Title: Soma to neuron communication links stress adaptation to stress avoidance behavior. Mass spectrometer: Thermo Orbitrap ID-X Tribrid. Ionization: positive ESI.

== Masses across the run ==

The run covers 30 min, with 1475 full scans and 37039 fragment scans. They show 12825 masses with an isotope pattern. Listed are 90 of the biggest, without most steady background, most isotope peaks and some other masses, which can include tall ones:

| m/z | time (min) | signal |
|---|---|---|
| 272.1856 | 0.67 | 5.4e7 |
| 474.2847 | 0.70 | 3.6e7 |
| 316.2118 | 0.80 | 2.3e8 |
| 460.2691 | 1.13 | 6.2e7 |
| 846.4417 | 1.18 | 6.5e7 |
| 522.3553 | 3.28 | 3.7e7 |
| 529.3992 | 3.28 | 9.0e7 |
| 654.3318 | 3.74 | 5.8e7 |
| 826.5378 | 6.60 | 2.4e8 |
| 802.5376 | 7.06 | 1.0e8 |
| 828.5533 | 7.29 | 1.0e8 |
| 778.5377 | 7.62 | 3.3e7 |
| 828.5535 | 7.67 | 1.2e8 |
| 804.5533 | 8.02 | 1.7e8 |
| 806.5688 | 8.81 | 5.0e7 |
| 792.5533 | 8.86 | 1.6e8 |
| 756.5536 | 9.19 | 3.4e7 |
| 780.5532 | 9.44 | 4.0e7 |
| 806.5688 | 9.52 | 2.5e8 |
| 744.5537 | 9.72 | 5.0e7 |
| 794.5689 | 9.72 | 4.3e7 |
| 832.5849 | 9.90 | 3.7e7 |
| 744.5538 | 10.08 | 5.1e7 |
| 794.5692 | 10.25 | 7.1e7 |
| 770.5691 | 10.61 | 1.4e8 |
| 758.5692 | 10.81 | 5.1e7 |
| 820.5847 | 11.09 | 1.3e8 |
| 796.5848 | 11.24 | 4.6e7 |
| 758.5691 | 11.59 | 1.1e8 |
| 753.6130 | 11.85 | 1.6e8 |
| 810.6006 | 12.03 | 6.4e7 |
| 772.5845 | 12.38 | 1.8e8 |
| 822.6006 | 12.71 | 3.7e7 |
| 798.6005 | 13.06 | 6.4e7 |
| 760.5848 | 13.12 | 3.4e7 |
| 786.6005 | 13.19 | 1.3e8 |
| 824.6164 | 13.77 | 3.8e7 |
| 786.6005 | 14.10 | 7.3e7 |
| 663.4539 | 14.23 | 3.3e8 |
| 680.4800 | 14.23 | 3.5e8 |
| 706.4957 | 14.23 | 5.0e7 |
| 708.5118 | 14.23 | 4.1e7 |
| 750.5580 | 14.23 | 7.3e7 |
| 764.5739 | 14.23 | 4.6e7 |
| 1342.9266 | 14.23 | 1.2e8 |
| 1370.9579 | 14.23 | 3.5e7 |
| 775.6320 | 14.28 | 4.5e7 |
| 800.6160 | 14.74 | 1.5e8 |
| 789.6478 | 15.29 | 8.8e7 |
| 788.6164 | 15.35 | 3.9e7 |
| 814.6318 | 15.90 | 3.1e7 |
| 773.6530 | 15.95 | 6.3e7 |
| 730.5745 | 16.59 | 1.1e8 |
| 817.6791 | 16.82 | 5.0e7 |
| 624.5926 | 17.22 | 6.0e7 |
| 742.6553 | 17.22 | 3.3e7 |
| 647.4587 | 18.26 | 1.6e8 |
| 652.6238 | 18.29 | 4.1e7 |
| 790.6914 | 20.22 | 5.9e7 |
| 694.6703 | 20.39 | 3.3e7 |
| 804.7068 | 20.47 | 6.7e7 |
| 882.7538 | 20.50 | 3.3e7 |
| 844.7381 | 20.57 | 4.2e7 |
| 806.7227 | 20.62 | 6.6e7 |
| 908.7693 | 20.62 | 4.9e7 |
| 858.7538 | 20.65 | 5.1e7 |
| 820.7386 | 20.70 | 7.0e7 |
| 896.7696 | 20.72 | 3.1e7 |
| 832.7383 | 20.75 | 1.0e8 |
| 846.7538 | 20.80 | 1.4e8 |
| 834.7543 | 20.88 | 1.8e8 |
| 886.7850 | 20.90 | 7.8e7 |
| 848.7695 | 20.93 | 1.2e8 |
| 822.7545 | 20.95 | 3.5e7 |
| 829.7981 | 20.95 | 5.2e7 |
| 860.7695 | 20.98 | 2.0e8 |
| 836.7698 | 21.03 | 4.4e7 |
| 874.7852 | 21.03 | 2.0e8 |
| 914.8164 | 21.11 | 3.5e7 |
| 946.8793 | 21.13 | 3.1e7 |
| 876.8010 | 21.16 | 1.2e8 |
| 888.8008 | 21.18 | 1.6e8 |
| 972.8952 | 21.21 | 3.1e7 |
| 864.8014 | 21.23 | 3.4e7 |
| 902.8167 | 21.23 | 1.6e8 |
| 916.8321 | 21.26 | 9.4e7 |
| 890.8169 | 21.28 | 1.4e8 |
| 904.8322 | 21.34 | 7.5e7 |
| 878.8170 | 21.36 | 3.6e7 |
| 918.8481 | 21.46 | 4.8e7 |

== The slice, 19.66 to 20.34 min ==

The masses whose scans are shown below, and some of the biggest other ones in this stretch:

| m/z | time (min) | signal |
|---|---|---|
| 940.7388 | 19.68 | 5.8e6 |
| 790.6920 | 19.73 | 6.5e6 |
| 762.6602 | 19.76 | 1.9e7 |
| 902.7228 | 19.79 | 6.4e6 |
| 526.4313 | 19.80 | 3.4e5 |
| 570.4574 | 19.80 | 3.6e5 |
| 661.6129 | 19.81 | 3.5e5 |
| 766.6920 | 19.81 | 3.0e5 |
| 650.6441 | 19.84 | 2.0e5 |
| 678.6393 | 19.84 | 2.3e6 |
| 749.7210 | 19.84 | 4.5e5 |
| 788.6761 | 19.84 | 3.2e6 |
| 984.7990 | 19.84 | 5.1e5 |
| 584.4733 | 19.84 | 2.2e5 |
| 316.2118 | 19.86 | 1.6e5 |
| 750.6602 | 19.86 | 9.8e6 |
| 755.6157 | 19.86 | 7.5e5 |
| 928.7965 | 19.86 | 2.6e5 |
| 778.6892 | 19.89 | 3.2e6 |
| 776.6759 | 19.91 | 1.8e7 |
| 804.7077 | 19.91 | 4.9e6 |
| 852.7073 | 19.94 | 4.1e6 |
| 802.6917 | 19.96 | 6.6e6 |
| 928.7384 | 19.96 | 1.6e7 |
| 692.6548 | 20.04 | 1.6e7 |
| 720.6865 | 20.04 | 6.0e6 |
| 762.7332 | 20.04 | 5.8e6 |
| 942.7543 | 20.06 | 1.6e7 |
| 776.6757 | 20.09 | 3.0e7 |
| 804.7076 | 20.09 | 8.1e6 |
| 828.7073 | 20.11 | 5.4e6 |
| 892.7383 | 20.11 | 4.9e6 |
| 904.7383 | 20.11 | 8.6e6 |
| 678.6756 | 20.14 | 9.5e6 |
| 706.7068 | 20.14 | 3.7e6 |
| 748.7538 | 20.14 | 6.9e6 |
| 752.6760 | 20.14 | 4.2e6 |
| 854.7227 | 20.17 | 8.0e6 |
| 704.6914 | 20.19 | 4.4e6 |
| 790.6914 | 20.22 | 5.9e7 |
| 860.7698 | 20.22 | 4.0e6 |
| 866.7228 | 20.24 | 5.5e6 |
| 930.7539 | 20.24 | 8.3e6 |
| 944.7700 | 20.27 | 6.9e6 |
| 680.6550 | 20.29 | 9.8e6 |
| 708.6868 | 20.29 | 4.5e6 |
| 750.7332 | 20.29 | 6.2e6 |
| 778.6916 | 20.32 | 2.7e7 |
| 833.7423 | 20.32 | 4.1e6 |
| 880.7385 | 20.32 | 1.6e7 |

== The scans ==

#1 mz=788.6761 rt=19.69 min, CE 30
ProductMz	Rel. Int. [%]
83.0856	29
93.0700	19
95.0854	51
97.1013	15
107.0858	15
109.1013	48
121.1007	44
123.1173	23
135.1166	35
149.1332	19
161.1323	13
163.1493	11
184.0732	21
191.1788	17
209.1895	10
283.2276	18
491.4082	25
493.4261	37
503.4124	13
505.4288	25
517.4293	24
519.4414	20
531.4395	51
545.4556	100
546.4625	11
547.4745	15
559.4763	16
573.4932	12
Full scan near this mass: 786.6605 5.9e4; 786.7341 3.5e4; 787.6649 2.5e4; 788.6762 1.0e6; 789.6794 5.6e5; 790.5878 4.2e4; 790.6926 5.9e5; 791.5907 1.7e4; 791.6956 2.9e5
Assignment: triacylglycerol; TG 46:4; C49H86O6; [M+NH4]+.
Peak formulas, by exact mass:
83.0856 C6H11+
93.0700 C7H9+
95.0854 C7H11+
97.1013 C7H13+
107.0858 C8H11+
109.1013 C8H13+
121.1007 C9H13+
123.1173 C9H15+
135.1166 C10H15+
149.1332 C11H17+
161.1323 C12H17+
191.1788 C14H23+
209.1895 C14H25O+
491.4082 C31H55O4+
519.4414 C33H59O4+
531.4395 C34H59O4+
545.4556 C35H61O4+
546.4625 C35H62O4+•

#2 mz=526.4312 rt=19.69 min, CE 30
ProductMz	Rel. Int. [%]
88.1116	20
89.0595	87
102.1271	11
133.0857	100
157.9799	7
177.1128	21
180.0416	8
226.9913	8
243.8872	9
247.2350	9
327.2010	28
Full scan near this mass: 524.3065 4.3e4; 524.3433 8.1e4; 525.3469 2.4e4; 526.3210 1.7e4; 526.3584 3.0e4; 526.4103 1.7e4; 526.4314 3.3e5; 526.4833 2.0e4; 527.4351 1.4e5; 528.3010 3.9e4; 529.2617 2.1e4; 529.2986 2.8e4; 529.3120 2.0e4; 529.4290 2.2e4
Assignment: C27H60NO8+; most likely C27H56O8 as [M+NH4]+. No structure assigned.
Peak formulas, by exact mass:
327.2010 C14H31O8+
Chance of each structure for C27H56O8 [M+NH4]+:
CCCCCCCCCCCCCOCCOCCOCCOCCOCCOCCOCCO 19%
CCCCCCCCCCCC(C)OCCOCCOCCOCCOCCOCCOCCO (in silico) 10%
none of these 71%

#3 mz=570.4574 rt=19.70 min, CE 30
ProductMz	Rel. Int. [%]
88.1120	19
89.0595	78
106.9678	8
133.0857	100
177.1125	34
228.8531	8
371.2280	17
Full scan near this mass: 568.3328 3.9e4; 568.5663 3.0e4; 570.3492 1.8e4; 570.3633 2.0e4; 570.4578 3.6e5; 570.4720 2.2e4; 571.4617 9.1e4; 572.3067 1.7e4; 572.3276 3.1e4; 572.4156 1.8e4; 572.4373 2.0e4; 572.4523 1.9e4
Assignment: C29H64NO9+; most likely C29H60O9 as [M+NH4]+. No structure assigned. Likely class: Organooxygen compounds.
Peak formulas, by exact mass:
89.0595 C4H9O2+
133.0857 C6H13O3+
177.1125 C8H17O4+
371.2280 C16H35O9+
Chance of each structure for C29H60O9 [M+NH4]+:
CCCCCCCCCCCC(C)OCCOCCOCCOCCOCCOCCOCCOCCO 26%
CCCCCCCCCCCCCOCCOCCOCCOCCOCCOCCOCCOCCO 14%
CCCCCCCCCCC(CC)OCCOCCOCCOCCOCCOCCOCCOCCO (in silico) 4%
CCCCCCC(CCCCCC)OCCOCCOCCOCCOCCOCCOCCOCCO (in silico) 3%
none of these 53%

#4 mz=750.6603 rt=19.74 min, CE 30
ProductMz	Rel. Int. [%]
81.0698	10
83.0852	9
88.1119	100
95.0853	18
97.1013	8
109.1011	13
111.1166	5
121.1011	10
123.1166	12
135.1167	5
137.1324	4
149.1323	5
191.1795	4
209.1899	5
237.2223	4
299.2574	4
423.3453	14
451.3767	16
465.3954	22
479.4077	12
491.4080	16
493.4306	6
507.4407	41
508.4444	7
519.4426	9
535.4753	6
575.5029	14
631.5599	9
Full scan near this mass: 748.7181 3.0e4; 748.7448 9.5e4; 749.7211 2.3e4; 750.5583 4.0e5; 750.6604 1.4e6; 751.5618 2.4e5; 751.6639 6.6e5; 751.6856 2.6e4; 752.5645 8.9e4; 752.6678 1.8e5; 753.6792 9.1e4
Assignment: The ion is C46H88NO6+. Likely class: Glycerolipids.
Peak formulas, by exact mass:
81.0698 C6H9+
83.0852 C6H11+
95.0853 C7H11+
97.1013 C7H13+
109.1011 C8H13+
111.1166 C8H15+
121.1011 C9H13+
123.1166 C9H15+
135.1167 C10H15+
149.1323 C11H17+
191.1795 C14H23+
209.1899 C14H25O+
423.3453 C26H47O4+
451.3767 C28H51O4+
479.4077 C30H55O4+
491.4080 C31H55O4+
507.4407 C32H59O4+
575.5029 C37H67O4+

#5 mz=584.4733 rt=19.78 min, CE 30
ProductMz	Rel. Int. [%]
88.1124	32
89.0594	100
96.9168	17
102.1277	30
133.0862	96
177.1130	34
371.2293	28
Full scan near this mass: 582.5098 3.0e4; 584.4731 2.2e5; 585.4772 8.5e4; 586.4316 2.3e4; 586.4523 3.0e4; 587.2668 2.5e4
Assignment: The ion is C30H66NO9+. Likely class: Organooxygen compounds.
Peak formulas, by exact mass:
89.0594 C4H9O2+
133.0862 C6H13O3+

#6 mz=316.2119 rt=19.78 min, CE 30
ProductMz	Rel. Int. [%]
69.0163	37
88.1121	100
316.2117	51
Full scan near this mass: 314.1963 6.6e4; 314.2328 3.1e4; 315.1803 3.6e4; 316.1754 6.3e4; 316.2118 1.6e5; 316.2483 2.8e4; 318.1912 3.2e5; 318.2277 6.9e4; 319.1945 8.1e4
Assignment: Best ion formula, uncertain: C16H30NO5+. This scan alone may not settle the call.
Peak formulas, by exact mass:
88.1121 C5H14N+
316.2117 precursor

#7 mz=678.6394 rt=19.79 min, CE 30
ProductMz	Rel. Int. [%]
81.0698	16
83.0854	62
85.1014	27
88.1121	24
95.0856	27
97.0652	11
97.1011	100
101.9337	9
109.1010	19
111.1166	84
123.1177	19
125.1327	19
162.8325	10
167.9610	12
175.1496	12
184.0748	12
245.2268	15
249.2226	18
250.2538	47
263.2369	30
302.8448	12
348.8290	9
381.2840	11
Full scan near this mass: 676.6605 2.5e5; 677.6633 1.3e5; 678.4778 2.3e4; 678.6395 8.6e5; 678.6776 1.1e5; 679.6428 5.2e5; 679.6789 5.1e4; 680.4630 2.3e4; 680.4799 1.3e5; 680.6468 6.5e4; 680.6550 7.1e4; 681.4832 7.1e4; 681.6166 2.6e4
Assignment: Best ion formula, uncertain: C43H84NO4+.
Peak formulas, by exact mass:
81.0698 C6H9+
83.0854 C6H11+
85.1014 C6H13+
88.1121 C5H14N+
95.0856 C7H11+
97.0652 C6H9O+
97.1011 C7H13+
109.1010 C8H13+
111.1166 C8H15+
125.1327 C9H17+
245.2268 C18H29+
263.2369 C18H31O+

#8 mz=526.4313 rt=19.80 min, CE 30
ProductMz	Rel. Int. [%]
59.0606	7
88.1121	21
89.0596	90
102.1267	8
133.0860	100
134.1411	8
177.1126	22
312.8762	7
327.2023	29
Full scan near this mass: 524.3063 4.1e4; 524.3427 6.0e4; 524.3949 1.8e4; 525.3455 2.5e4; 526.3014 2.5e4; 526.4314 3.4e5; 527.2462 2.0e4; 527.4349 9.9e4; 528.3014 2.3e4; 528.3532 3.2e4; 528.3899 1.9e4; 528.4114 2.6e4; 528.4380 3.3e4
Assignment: The ion is C27H60NO8+. Likely class: Organooxygen compounds.

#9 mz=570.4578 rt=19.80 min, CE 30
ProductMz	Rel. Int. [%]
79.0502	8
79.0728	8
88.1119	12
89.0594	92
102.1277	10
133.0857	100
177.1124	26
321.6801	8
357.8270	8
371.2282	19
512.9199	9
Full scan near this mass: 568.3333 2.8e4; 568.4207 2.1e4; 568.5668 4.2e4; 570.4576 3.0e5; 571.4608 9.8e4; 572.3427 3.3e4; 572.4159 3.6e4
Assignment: C29H64NO9+; most likely C29H60O9 as [M+NH4]+. No structure assigned. Likely class: Organooxygen compounds.
Peak formulas, by exact mass:
89.0594 C4H9O2+
133.0857 C6H13O3+
177.1124 C8H17O4+
Chance of each structure for C29H60O9 [M+NH4]+:
CCCCCCCCCCCC(C)OCCOCCOCCOCCOCCOCCOCCOCCO 26%
CCCCCCCCCCCCCOCCOCCOCCOCCOCCOCCOCCOCCO 14%
CCCCCCCCCCC(CC)OCCOCCOCCOCCOCCOCCOCCOCCO (in silico) 4%
CCCCCCC(CCCCCC)OCCOCCOCCOCCOCCOCCOCCOCCO (in silico) 3%
none of these 53%

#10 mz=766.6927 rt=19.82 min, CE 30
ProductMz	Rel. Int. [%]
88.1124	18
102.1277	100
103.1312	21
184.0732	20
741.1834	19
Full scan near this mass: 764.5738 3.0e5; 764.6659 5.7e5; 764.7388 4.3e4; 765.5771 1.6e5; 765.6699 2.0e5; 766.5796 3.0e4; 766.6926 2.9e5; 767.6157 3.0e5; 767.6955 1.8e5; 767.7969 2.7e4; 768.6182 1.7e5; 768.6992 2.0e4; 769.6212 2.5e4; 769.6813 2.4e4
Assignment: Best ion formula, uncertain: C47H92NO6+. This scan alone may not settle the call.

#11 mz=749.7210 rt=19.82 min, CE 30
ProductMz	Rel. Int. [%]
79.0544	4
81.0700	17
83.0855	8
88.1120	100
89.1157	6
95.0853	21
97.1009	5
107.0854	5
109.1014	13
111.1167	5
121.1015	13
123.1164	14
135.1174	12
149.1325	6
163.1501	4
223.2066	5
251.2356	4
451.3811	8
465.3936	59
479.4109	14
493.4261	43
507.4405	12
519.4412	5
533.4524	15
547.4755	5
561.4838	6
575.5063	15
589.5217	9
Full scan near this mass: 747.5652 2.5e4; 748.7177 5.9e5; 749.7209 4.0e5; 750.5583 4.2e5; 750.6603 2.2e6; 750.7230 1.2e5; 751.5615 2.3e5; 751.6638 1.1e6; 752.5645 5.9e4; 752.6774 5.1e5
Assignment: Low-mass fragments fit 149.1325 C11H17+, 123.1164 C9H15+, 111.1167 C8H15+, 109.1014 C8H13+, 97.1009 C7H13+, 95.0853 C7H11+, 88.1120 C5H14N+, 83.0855 C6H11+, 81.0700 C6H9+.

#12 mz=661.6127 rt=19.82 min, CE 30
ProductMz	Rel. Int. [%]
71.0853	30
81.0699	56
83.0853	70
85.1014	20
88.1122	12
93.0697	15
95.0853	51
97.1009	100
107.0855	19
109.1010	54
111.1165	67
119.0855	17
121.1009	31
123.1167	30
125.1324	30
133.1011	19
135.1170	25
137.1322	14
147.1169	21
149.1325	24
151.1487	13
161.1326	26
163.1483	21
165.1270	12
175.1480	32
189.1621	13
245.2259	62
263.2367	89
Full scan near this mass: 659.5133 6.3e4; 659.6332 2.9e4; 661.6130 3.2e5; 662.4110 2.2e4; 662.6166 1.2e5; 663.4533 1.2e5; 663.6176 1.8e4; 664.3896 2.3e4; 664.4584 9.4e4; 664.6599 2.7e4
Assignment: Best ion formula, uncertain: C43H81O4+.
Peak formulas, by exact mass:
71.0853 C5H11+
81.0699 C6H9+
83.0853 C6H11+
85.1014 C6H13+
93.0697 C7H9+
95.0853 C7H11+
97.1009 C7H13+
107.0855 C8H11+
109.1010 C8H13+
111.1165 C8H15+
119.0855 C9H11+
121.1009 C9H13+
123.1167 C9H15+
125.1324 C9H17+
133.1011 C10H13+
135.1170 C10H15+
137.1322 C10H17+
147.1169 C11H15+
149.1325 C11H17+
151.1487 C11H19+
161.1326 C12H17+
163.1483 C12H19+
165.1270 C11H17O+
175.1480 C13H19+
245.2259 C18H29+
263.2367 C18H31O+

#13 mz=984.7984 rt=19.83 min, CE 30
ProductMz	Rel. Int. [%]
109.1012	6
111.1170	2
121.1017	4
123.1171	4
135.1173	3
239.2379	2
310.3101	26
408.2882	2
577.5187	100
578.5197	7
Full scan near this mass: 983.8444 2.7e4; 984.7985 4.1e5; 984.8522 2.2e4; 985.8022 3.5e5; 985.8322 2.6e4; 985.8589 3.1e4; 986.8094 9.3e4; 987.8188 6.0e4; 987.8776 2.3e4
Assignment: [M+H]+ of C57H110NO9P; a weak lead is CCCCCCCCC=CCCCCCCCCCCCCCC(=O)OC(COC(=O)CCCCCCCCC)COP(=O)(O)OCCNC(=O)CCCCCCCCCCCCCCCCC or something close to it. Likely class: Glycerophospholipids.
Peak formulas, by exact mass:
109.1012 C8H13+
123.1171 C9H15+
310.3101 C20H40NO+
577.5187 C37H69O4+

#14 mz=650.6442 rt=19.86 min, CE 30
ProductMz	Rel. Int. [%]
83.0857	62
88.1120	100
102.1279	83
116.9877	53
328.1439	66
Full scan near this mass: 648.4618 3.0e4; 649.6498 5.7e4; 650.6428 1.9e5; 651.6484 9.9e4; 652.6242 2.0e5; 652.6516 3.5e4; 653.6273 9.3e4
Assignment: Best ion formula, uncertain: C42H84NO3+. This scan alone may not settle the call.
Peak formulas, by exact mass:
83.0857 C6H11+
88.1120 C5H14N+
102.1279 C6H16N+

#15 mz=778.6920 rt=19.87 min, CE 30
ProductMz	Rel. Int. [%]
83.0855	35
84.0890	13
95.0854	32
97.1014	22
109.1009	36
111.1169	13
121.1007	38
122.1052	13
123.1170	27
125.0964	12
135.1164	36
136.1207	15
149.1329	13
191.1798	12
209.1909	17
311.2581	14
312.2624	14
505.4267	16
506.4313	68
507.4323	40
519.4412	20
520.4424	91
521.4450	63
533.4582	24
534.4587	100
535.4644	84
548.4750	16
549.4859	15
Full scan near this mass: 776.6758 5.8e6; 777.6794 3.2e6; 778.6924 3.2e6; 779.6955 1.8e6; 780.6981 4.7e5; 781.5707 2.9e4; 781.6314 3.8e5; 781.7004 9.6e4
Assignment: The ion is C48H92NO6+.

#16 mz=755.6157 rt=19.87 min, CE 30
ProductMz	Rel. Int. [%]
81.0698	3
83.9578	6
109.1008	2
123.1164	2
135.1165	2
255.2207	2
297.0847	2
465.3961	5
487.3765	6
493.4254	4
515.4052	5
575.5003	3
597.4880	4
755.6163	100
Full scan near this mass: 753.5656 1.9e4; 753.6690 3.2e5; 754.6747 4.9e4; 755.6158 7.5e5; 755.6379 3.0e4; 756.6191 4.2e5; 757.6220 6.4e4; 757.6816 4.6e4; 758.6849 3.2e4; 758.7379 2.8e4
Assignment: C46H84NaO6+; most likely C46H84O6 as [M+Na]+. No structure assigned. Likely class: Glycerolipids.
Peak formulas, by exact mass:
81.0698 C6H9+
109.1008 C8H13+
123.1164 C9H15+
135.1165 C10H15+
493.4254 C31H57O4+
515.4052 C31H56NaO4+
575.5003 C35H68NaO4+
755.6163 precursor

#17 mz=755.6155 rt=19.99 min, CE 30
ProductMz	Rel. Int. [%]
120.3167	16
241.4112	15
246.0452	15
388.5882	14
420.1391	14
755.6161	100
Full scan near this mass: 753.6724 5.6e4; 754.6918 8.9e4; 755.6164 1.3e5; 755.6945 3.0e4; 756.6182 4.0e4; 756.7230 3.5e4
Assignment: The ion is C46H84NaO6+. This scan alone may not settle the call.

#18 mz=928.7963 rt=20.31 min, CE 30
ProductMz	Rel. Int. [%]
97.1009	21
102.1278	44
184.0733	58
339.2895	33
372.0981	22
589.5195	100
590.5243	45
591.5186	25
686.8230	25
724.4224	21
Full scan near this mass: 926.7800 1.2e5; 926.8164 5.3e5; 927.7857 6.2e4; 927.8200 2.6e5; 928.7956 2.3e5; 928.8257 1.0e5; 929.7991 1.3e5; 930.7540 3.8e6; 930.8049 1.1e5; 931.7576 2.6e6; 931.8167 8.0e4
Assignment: Low-mass fragments fit 102.1278 C6H16N+, 97.1009 C7H13+.

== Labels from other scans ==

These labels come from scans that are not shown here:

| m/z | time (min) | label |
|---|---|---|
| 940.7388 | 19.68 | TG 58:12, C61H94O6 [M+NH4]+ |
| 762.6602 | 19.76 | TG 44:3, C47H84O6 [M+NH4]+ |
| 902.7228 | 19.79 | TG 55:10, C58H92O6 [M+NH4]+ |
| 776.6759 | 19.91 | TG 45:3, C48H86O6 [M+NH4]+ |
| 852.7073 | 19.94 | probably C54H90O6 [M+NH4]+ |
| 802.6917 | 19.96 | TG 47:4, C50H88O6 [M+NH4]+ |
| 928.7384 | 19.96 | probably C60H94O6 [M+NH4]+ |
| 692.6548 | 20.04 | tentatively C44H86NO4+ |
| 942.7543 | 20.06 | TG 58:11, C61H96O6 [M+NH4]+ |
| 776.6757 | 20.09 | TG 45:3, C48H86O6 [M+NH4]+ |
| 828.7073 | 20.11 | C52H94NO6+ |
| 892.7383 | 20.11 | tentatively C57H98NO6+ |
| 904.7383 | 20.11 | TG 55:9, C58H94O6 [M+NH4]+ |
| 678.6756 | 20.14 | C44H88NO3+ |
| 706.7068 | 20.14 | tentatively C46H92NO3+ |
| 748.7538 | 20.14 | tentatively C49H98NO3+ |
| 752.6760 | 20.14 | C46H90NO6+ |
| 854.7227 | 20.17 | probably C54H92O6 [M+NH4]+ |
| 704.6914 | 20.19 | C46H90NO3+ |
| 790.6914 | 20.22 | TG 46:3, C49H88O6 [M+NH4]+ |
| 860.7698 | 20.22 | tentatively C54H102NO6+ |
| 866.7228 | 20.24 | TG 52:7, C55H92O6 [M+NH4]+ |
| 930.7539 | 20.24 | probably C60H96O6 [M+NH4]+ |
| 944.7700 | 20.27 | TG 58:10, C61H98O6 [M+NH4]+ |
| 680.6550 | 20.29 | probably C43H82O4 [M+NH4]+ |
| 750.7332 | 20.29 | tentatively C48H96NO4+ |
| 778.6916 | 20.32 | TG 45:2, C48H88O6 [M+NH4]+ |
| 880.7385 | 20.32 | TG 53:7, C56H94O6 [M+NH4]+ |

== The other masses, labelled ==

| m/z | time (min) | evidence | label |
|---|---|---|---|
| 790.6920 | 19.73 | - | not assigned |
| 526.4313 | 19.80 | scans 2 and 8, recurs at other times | probably C27H56O8 [M+NH4]+ (perhaps background, or a peak's tail) |
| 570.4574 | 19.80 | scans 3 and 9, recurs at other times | probably C29H60O9 [M+NH4]+ (perhaps background, or a peak's tail) |
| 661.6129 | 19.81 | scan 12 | tentatively C43H81O4+ |
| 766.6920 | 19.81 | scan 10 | tentatively C47H92NO6+ |
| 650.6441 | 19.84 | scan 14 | tentatively C42H84NO3+ |
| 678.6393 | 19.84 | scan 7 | tentatively C43H84NO4+ |
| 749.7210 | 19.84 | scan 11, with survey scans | probably an isotope peak of 748.7176 |
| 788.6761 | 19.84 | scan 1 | TG 46:4, C49H86O6 [M+NH4]+ |
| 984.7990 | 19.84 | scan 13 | tentatively CCCCCCCCC=CCCCCCCCCCCCCCC(=O)OC(COC(=O)CCCCCCCCC)COP(=O)(O)OCCNC(=O)CCCCCCCCCCCCCCCCC or an isomer, C57H110NO9P [M+H]+ |
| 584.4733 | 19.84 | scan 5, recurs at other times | C30H66NO9+ (perhaps background, or a peak's tail) |
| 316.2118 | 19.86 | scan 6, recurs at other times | tentatively C16H30NO5+ (perhaps background, or a peak's tail) |
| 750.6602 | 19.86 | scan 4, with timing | probably [M+NH4]+ of the molecule that gives 755.6157 (C46H84O6) |
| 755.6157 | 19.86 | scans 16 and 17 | probably C46H84O6 [M+Na]+ |
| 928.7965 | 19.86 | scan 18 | not assigned |
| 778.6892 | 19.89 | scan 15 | probably C48H92NO6+ |
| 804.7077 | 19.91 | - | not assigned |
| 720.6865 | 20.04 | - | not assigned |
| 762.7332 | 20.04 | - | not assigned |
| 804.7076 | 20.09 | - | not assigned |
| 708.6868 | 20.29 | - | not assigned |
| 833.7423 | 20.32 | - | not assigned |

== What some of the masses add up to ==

- At 19.86 min, 2 masses probably come from one molecule, C46H84O6: 755.6157 [M+Na]+ and 750.6602 [M+NH4]+.